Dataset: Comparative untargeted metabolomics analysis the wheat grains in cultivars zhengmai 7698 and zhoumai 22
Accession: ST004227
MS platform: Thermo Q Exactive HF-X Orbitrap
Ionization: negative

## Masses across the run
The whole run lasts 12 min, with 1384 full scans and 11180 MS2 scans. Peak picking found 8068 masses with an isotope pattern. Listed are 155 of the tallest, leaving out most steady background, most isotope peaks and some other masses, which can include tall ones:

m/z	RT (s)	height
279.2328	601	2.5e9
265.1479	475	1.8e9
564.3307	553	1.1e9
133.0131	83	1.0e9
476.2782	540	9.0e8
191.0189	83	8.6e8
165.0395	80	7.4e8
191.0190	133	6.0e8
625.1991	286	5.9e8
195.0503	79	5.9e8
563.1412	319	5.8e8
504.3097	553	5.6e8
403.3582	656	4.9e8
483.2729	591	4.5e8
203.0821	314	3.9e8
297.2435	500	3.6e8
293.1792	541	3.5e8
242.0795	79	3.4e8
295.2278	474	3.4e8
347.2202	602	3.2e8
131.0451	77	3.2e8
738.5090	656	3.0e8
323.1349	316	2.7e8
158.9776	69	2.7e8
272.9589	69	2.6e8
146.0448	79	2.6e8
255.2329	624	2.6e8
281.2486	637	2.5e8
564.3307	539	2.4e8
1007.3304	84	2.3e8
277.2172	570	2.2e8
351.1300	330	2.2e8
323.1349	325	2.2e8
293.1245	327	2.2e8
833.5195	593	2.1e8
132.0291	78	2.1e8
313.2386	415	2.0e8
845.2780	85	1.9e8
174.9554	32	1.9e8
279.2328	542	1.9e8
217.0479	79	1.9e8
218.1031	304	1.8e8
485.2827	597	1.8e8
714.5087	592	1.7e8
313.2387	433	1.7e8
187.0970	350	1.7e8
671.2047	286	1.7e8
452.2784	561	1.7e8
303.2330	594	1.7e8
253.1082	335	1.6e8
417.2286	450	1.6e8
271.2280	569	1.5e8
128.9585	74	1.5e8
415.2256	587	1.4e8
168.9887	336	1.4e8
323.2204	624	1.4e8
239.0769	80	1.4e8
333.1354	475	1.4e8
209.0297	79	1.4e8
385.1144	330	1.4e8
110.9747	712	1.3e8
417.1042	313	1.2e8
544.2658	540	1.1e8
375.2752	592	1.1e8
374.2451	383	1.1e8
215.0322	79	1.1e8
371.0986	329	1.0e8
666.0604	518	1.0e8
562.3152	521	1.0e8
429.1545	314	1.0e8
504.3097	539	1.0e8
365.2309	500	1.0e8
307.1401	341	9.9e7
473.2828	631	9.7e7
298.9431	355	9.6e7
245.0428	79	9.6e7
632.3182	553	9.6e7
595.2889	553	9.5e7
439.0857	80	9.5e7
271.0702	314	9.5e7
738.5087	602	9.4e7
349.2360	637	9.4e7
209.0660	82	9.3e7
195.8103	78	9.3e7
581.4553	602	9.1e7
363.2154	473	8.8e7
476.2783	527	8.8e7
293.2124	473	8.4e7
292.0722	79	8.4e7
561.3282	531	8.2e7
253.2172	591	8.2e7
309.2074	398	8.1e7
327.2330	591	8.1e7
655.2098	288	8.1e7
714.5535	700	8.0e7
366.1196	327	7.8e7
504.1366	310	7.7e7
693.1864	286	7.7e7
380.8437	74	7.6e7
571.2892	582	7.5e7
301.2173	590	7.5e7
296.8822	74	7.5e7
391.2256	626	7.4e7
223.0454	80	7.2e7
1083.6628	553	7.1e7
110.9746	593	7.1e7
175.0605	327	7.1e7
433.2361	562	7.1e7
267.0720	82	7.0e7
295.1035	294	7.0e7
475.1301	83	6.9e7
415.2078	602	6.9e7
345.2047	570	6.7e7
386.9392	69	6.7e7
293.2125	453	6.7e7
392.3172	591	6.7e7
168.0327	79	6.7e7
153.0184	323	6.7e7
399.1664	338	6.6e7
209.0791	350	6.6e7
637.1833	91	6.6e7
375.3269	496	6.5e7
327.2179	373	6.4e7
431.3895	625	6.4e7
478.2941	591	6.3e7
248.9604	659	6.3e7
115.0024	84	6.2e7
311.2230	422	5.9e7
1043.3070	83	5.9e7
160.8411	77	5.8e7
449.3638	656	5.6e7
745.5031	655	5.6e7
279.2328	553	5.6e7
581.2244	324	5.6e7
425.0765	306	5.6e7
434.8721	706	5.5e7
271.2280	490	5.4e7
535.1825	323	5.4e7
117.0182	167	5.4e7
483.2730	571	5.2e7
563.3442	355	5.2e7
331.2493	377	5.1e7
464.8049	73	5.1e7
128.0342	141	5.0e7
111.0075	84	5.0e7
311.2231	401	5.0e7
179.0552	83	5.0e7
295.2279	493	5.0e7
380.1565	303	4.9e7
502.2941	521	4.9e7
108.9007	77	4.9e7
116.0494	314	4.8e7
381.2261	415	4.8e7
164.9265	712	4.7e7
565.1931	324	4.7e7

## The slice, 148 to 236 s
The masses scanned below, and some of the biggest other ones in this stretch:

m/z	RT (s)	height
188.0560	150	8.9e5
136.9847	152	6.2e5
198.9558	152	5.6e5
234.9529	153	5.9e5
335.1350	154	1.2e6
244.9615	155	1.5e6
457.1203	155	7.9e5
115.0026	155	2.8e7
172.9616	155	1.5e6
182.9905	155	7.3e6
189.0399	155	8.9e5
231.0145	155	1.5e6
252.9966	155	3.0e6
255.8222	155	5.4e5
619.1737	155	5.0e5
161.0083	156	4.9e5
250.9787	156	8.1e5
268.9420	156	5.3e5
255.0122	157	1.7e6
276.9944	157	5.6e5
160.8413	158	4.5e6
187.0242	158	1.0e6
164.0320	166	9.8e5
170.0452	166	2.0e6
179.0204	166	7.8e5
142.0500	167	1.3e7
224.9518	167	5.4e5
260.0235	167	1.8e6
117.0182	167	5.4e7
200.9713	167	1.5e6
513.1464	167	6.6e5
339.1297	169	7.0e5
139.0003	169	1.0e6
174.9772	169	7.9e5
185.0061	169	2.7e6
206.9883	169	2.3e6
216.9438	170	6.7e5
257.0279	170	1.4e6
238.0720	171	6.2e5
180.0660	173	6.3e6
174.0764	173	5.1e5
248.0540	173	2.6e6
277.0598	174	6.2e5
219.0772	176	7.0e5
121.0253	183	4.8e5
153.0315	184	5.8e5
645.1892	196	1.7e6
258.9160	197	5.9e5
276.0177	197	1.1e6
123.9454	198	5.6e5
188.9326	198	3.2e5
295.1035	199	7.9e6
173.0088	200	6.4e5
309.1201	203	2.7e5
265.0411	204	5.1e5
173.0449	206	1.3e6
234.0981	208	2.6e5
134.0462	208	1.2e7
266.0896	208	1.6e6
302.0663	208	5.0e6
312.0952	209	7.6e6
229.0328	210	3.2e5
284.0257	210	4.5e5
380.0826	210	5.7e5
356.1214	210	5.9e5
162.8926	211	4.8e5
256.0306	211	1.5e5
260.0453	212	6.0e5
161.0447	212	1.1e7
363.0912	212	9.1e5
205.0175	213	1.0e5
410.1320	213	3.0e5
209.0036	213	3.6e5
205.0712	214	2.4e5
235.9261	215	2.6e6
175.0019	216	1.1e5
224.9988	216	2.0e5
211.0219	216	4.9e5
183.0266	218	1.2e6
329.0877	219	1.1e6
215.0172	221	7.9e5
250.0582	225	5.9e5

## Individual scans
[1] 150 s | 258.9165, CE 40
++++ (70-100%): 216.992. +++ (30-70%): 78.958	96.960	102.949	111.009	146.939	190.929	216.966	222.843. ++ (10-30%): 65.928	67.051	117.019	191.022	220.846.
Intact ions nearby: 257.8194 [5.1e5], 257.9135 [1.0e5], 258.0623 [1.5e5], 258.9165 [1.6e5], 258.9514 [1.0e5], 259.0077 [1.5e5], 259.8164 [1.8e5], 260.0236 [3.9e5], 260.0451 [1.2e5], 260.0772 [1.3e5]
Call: Likely inorganic or metal-containing ion. Estimated probability 0.65. The spectrum may be mixed.

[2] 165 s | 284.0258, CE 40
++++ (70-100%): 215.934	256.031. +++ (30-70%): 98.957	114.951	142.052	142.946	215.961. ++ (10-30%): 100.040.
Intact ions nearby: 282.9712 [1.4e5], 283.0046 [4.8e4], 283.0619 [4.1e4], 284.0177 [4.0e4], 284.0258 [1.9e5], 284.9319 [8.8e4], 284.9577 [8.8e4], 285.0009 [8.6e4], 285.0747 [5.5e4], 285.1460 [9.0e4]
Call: Likely inorganic or metal-containing ion. Estimated probability 0.65.

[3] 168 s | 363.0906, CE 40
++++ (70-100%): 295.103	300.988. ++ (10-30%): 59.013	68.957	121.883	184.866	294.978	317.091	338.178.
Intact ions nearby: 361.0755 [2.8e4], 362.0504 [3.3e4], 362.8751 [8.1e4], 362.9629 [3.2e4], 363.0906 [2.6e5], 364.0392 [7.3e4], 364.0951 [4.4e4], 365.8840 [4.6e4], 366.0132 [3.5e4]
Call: Ion formula probably C12H20NaO11-. Another ion of the same compound would help confirm this. Some main peaks are unassigned, so the spectrum may be mixed.

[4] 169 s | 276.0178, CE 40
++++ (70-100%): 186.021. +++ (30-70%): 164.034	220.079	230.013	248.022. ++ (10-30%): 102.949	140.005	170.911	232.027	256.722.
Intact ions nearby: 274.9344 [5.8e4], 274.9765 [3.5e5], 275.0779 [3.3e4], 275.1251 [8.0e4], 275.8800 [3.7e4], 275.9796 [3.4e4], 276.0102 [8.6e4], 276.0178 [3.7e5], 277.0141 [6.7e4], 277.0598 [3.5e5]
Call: Precursor loses CO to 248.022, CO2 to 232.027.

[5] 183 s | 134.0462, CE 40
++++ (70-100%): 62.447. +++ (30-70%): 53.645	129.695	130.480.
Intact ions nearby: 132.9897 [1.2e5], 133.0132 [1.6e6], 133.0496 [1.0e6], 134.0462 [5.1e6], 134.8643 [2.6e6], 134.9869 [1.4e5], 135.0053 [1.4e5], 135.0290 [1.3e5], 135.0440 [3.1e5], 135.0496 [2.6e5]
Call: Ion formula C4H8NO4-; adduct and structure open. May be an in-source fragment. Some main peaks are unassigned, so the spectrum may be mixed.

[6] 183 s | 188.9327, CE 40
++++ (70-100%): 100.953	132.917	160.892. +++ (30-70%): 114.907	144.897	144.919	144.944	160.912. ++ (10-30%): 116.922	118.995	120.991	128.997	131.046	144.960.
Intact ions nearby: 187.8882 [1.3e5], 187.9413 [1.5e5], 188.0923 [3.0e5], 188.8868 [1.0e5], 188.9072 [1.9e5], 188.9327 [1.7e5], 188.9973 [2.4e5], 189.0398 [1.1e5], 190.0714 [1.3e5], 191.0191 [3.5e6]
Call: Likely inorganic or metal-containing ion. Estimated probability 0.80. The spectrum may be mixed.

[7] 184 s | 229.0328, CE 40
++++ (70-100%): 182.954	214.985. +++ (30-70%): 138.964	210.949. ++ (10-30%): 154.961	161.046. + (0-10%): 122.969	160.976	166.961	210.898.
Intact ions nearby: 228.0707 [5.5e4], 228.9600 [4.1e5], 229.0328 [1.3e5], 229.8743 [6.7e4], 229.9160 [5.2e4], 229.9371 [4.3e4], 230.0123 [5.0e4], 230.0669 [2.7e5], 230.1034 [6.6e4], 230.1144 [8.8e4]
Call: Likely inorganic or metal-containing ion. Estimated probability 0.80. The spectrum may be mixed.

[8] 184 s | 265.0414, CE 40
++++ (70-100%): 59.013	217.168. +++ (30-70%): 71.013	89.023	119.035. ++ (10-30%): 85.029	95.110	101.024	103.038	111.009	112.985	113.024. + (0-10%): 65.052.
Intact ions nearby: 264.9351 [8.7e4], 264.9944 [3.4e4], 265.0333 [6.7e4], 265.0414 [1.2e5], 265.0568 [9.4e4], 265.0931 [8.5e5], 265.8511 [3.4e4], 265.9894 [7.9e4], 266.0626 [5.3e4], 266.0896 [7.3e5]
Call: No confident match or formula. The spectrum may be mixed.

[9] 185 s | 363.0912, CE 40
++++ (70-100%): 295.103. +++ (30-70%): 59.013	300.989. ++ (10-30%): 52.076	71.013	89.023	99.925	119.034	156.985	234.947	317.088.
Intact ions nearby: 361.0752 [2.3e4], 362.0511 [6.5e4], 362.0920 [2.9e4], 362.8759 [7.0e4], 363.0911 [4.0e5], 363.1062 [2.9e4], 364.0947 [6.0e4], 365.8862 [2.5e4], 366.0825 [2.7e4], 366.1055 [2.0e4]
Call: Ion formula C12H20NaO11-; adduct and structure open. Another ion of the same compound would help confirm this. Estimated probability 0.90.

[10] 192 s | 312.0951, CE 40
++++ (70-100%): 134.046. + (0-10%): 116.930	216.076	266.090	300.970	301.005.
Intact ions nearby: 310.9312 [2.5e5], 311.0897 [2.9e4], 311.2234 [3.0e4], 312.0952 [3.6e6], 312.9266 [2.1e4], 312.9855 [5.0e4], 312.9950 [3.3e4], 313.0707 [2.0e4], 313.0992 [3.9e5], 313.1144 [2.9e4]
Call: Ion formula C11H14N5O6-; adduct and structure open. Estimated probability 0.99.

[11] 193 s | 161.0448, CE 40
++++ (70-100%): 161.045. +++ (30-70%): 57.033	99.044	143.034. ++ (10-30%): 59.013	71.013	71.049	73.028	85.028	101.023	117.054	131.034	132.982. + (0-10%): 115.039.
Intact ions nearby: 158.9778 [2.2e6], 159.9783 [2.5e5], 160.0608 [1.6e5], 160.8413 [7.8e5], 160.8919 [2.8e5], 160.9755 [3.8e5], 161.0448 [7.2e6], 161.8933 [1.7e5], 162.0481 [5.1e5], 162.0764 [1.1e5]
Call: Ion formula C6H9O5-; adduct and structure open. Estimated probability 1.00. Likely class: Fatty Acyls.

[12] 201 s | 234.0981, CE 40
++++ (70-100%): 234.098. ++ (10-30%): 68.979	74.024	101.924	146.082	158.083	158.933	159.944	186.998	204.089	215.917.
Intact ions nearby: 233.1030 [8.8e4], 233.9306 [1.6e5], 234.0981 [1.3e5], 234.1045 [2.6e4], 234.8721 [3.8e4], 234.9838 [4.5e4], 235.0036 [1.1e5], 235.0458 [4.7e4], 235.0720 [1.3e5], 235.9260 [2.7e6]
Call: Ion formula probably C9H16NO6-. A better scan would help confirm this. The spectrum may be mixed.

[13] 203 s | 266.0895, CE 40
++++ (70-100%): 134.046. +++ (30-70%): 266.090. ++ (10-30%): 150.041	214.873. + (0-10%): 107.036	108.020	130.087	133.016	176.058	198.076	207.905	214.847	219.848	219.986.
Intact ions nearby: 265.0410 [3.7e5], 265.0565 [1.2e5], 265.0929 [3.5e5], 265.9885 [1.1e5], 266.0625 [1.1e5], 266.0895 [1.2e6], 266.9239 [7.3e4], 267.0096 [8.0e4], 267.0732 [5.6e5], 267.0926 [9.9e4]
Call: Elutes with scan 10, and the two masses fit one molecule, C10H13N5O4, as [M+HCOO]- there and [M-H]- here. Precursor loses C5H8O4 to 134.046. [M-H]- of C10H13N5O4; a weak lead is Adenosine, Nc1ncnc2c1ncn2C1OC(CO)C(O)C1O or something close to it. Estimated probability 0.69. Likely class: Purine nucleosides.
Structure candidates for C10H13N5O4 [M-H]-, most likely first: Adenosine, Nc1ncnc2c1ncn2C1OC(CO)C(O)C1O, p=0.25; Nc1nncc2c1ncn2C1OC(CO)C(O)C1O, p=0.03; none of these, p=0.72

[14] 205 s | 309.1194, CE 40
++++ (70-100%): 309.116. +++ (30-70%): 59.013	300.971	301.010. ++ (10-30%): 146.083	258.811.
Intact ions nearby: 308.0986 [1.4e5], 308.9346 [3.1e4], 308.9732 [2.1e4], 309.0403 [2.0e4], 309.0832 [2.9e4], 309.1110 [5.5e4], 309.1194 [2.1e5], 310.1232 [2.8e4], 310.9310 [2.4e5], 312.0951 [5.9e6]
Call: Ion formula probably C12H21O9-. A better scan would help confirm this.

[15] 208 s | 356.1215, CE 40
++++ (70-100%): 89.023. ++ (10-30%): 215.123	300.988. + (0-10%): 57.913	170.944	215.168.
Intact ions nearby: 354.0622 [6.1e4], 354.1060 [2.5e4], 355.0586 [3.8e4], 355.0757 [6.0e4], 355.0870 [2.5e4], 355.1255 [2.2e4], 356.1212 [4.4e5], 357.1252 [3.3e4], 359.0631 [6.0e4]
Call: No confident match or formula.

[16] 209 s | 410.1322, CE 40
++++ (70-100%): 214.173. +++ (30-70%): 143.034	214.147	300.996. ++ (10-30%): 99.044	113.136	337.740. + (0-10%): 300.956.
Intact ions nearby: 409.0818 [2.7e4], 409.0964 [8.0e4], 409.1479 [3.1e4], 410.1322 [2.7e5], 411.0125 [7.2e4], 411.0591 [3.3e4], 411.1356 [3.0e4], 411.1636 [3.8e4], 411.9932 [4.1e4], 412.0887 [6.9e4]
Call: No annotation.

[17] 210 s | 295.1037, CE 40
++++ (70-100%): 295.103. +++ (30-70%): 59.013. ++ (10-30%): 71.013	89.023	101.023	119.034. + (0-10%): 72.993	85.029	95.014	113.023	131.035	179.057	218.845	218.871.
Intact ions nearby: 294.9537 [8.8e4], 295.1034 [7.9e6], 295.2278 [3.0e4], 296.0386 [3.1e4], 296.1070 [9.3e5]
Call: C11H19O9-; most likely C11H20O9 as [M-H]-. No structure assigned. Estimated probability 0.99.

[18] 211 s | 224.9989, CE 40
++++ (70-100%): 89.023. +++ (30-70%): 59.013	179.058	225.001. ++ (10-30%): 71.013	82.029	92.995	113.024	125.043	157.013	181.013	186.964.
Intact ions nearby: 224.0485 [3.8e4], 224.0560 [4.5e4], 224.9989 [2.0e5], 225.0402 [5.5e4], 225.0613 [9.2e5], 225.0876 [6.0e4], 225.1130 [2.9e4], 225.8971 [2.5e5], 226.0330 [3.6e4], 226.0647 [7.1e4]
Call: Unknown. The spectrum may be mixed.

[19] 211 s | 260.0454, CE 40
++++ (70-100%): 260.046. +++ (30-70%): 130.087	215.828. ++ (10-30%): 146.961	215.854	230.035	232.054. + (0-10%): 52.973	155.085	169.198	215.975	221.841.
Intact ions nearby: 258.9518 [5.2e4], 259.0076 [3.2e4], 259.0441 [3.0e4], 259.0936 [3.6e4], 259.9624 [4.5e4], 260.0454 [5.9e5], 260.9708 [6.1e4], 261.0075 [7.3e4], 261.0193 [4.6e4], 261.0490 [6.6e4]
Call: No confident match or formula.

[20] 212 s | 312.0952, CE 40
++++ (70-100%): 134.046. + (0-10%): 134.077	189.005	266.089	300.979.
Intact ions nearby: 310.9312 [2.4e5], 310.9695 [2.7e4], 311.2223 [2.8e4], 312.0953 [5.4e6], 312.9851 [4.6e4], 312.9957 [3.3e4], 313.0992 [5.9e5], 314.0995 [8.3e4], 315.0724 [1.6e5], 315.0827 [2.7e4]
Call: Elutes with scan 13, and the two masses fit one molecule, C10H13N5O4, as [M-H]- there and [M+HCOO]- here. That would make the ion C11H14N5O6-.

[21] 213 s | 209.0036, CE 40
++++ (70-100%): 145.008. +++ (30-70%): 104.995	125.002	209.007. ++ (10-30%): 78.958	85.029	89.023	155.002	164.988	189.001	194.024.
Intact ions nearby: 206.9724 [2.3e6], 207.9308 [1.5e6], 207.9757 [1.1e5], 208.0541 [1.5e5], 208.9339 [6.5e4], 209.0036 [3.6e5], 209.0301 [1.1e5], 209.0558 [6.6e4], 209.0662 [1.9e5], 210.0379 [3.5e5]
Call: C5H3F6O2-; most likely C5H4F6O2 as [M-H]-. No structure assigned. The spectrum may be mixed.

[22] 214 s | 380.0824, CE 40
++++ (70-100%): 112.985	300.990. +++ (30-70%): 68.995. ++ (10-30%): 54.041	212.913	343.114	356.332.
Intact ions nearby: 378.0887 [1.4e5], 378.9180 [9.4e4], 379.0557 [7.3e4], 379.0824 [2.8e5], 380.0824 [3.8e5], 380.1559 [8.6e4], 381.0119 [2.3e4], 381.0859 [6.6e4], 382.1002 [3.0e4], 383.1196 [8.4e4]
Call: Elutes with scan 13, and the two masses fit one molecule, C10H13N5O4, as [M-H]- there and [M+CF3COO]- here. Going by this scan only: Ion formula probably C12H15N5NaO8-. Another ion of the same compound would help confirm this.

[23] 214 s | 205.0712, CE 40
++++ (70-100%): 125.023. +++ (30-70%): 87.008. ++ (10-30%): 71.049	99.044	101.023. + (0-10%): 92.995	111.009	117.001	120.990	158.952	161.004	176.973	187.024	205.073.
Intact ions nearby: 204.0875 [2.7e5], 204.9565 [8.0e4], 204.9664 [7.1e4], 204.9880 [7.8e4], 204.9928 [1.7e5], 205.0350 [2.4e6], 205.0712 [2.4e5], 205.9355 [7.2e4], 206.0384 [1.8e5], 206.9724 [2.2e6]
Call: Ion formula probably C8H13O6-. Estimated probability 0.60. The spectrum may be mixed.

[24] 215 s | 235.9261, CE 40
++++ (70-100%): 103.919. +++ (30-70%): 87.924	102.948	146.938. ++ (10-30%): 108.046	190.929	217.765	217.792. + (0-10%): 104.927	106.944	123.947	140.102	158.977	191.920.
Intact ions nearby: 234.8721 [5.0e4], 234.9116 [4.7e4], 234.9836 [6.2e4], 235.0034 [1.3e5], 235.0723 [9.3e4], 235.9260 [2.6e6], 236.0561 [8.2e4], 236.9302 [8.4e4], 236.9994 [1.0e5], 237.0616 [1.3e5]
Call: Likely inorganic or metal-containing ion. Estimated probability 0.80.

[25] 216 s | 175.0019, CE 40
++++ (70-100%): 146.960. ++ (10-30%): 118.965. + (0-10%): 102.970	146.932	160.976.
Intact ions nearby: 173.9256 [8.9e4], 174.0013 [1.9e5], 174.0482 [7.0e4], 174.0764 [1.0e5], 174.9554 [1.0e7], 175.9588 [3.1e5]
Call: Likely inorganic or metal-containing ion. Estimated probability 0.80. The spectrum may be mixed.

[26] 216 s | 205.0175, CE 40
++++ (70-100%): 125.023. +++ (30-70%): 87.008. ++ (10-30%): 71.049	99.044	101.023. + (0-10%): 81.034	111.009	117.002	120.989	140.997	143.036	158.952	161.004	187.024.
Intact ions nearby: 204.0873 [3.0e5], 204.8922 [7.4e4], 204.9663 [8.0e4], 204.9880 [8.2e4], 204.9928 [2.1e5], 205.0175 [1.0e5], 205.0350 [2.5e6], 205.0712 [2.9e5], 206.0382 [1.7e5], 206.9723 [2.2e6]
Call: Ranked ion formulas (unconfirmed): C7H9O5S- 0.44. The spectrum may be mixed.

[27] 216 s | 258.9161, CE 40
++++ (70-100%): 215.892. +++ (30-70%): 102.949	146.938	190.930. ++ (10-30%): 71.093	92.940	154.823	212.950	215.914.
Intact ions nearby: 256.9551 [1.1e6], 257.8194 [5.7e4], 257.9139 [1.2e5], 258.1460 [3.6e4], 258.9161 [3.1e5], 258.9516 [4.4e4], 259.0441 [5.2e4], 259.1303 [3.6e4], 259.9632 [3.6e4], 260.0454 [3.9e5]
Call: Likely inorganic or metal-containing ion. A better scan would help confirm this. Estimated probability 0.78.

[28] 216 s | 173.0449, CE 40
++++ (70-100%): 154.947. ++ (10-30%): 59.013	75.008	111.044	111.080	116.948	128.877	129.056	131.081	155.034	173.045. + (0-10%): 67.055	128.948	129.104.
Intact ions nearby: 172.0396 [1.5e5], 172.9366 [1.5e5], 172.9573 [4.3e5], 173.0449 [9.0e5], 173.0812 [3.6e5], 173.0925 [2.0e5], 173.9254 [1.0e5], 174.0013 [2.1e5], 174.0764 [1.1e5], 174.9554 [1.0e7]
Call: Ion formula probably C7H9O5-. Some main peaks are unassigned, so the spectrum may be mixed. The spectrum may be mixed.

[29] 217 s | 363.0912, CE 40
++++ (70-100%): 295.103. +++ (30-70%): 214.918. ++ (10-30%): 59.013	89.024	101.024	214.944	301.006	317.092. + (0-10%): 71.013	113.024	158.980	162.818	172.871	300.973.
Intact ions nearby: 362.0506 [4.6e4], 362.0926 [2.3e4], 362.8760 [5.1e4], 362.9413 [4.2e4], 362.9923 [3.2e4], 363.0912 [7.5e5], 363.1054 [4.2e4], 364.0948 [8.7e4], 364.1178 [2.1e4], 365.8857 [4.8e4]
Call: Ion formula C12H20NaO11-; adduct and structure open. Another ion of the same compound would help confirm this.

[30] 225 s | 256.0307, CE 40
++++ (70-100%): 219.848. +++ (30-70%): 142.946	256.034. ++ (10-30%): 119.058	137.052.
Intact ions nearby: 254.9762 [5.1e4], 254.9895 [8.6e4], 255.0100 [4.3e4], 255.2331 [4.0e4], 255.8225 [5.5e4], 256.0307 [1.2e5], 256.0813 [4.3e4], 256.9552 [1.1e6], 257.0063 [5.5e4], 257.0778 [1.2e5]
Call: Likely inorganic or metal-containing ion. Estimated probability 0.65. The spectrum may be mixed.

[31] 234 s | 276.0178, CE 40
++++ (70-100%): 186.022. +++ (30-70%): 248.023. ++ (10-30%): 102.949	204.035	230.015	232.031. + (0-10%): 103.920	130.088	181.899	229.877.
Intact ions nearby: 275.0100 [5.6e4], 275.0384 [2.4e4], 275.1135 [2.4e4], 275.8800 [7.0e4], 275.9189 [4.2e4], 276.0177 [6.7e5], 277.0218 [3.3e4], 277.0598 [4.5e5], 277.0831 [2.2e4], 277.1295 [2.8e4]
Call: Ranked ion formulas (unconfirmed): C9H10NO7S- 0.64.

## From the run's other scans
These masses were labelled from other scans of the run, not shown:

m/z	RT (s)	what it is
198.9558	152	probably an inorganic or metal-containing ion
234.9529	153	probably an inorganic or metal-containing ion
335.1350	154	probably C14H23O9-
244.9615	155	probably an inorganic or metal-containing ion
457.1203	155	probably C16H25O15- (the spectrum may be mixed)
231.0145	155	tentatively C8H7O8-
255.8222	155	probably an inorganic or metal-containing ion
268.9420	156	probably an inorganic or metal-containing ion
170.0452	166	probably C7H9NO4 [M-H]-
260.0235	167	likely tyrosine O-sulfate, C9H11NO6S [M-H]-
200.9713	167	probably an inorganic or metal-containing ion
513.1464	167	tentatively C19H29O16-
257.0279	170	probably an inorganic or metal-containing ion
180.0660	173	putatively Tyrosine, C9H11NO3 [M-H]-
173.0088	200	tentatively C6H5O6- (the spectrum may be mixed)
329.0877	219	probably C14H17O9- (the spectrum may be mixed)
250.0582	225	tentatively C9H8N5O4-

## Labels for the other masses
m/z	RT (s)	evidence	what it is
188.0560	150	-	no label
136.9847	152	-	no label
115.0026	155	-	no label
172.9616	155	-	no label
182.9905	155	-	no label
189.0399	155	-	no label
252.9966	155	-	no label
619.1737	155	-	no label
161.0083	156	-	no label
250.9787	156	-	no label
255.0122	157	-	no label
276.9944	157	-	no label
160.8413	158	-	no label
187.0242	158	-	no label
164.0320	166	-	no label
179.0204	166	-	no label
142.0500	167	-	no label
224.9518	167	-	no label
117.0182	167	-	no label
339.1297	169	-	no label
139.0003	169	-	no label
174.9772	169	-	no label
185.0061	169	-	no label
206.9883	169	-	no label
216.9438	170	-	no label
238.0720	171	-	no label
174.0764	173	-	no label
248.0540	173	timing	probably [M-H+HCOONa]- of the molecule that gives 180.0660 (putatively Tyrosine)
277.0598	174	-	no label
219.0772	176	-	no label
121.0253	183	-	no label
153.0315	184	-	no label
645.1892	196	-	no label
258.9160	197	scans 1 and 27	probably an inorganic or metal-containing ion
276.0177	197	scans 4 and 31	no label
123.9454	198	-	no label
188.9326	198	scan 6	probably an inorganic or metal-containing ion
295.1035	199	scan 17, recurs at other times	probably C11H20O9 [M-H]- (perhaps background, or a peak's tail)
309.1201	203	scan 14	tentatively C12H21O9-
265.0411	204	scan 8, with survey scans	probably an isotope peak of 263.0441
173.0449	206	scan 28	tentatively C7H9O5- (the spectrum may be mixed)
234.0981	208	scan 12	tentatively C9H16NO6- (the spectrum may be mixed)
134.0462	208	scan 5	probably C4H8NO4- (the spectrum may be mixed)
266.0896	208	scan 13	tentatively Adenosine or an isomer, C10H13N5O4 [M-H]-
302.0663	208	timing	probably [M+Cl]- of the molecule that gives 266.0896 (tentatively Adenosine or an isomer)
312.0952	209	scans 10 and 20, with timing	probably [M+HCOO]- of the molecule that gives 266.0896 (tentatively Adenosine or an isomer)
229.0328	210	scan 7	probably an inorganic or metal-containing ion
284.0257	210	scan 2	probably an inorganic or metal-containing ion
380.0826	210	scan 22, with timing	tentatively C12H15N5NaO8-, though it may just be [M+CF3COO]- of the molecule that gives 266.0896 (tentatively Adenosine or an isomer)
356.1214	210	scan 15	no label
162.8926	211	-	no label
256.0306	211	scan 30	probably an inorganic or metal-containing ion
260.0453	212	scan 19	no label
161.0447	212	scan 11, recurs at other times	C6H9O5- (perhaps background, or a peak's tail)
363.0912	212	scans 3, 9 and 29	tentatively C12H20NaO11- (the spectrum may be mixed)
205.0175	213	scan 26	no label
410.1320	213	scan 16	no label
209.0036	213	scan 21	probably C5H4F6O2 [M-H]- (the spectrum may be mixed)
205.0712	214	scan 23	tentatively C8H13O6- (the spectrum may be mixed)
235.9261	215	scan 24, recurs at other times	probably an inorganic or metal-containing ion (perhaps background, or a peak's tail)
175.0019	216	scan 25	probably an inorganic or metal-containing ion
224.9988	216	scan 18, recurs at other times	no label (perhaps background, or a peak's tail)
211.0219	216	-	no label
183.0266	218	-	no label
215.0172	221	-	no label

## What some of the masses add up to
- At 173 s, 2 masses probably come from one molecule, putatively Tyrosine (C9H11NO3): 180.0660 [M-H]- and 248.0540 [M-H+HCOONa]-.
- At 208 s, 3 masses probably come from one molecule, tentatively Adenosine or an isomer (C10H13N5O4): 266.0896 [M-H]-, 312.0952 [M+HCOO]- and 302.0663 [M+Cl]-.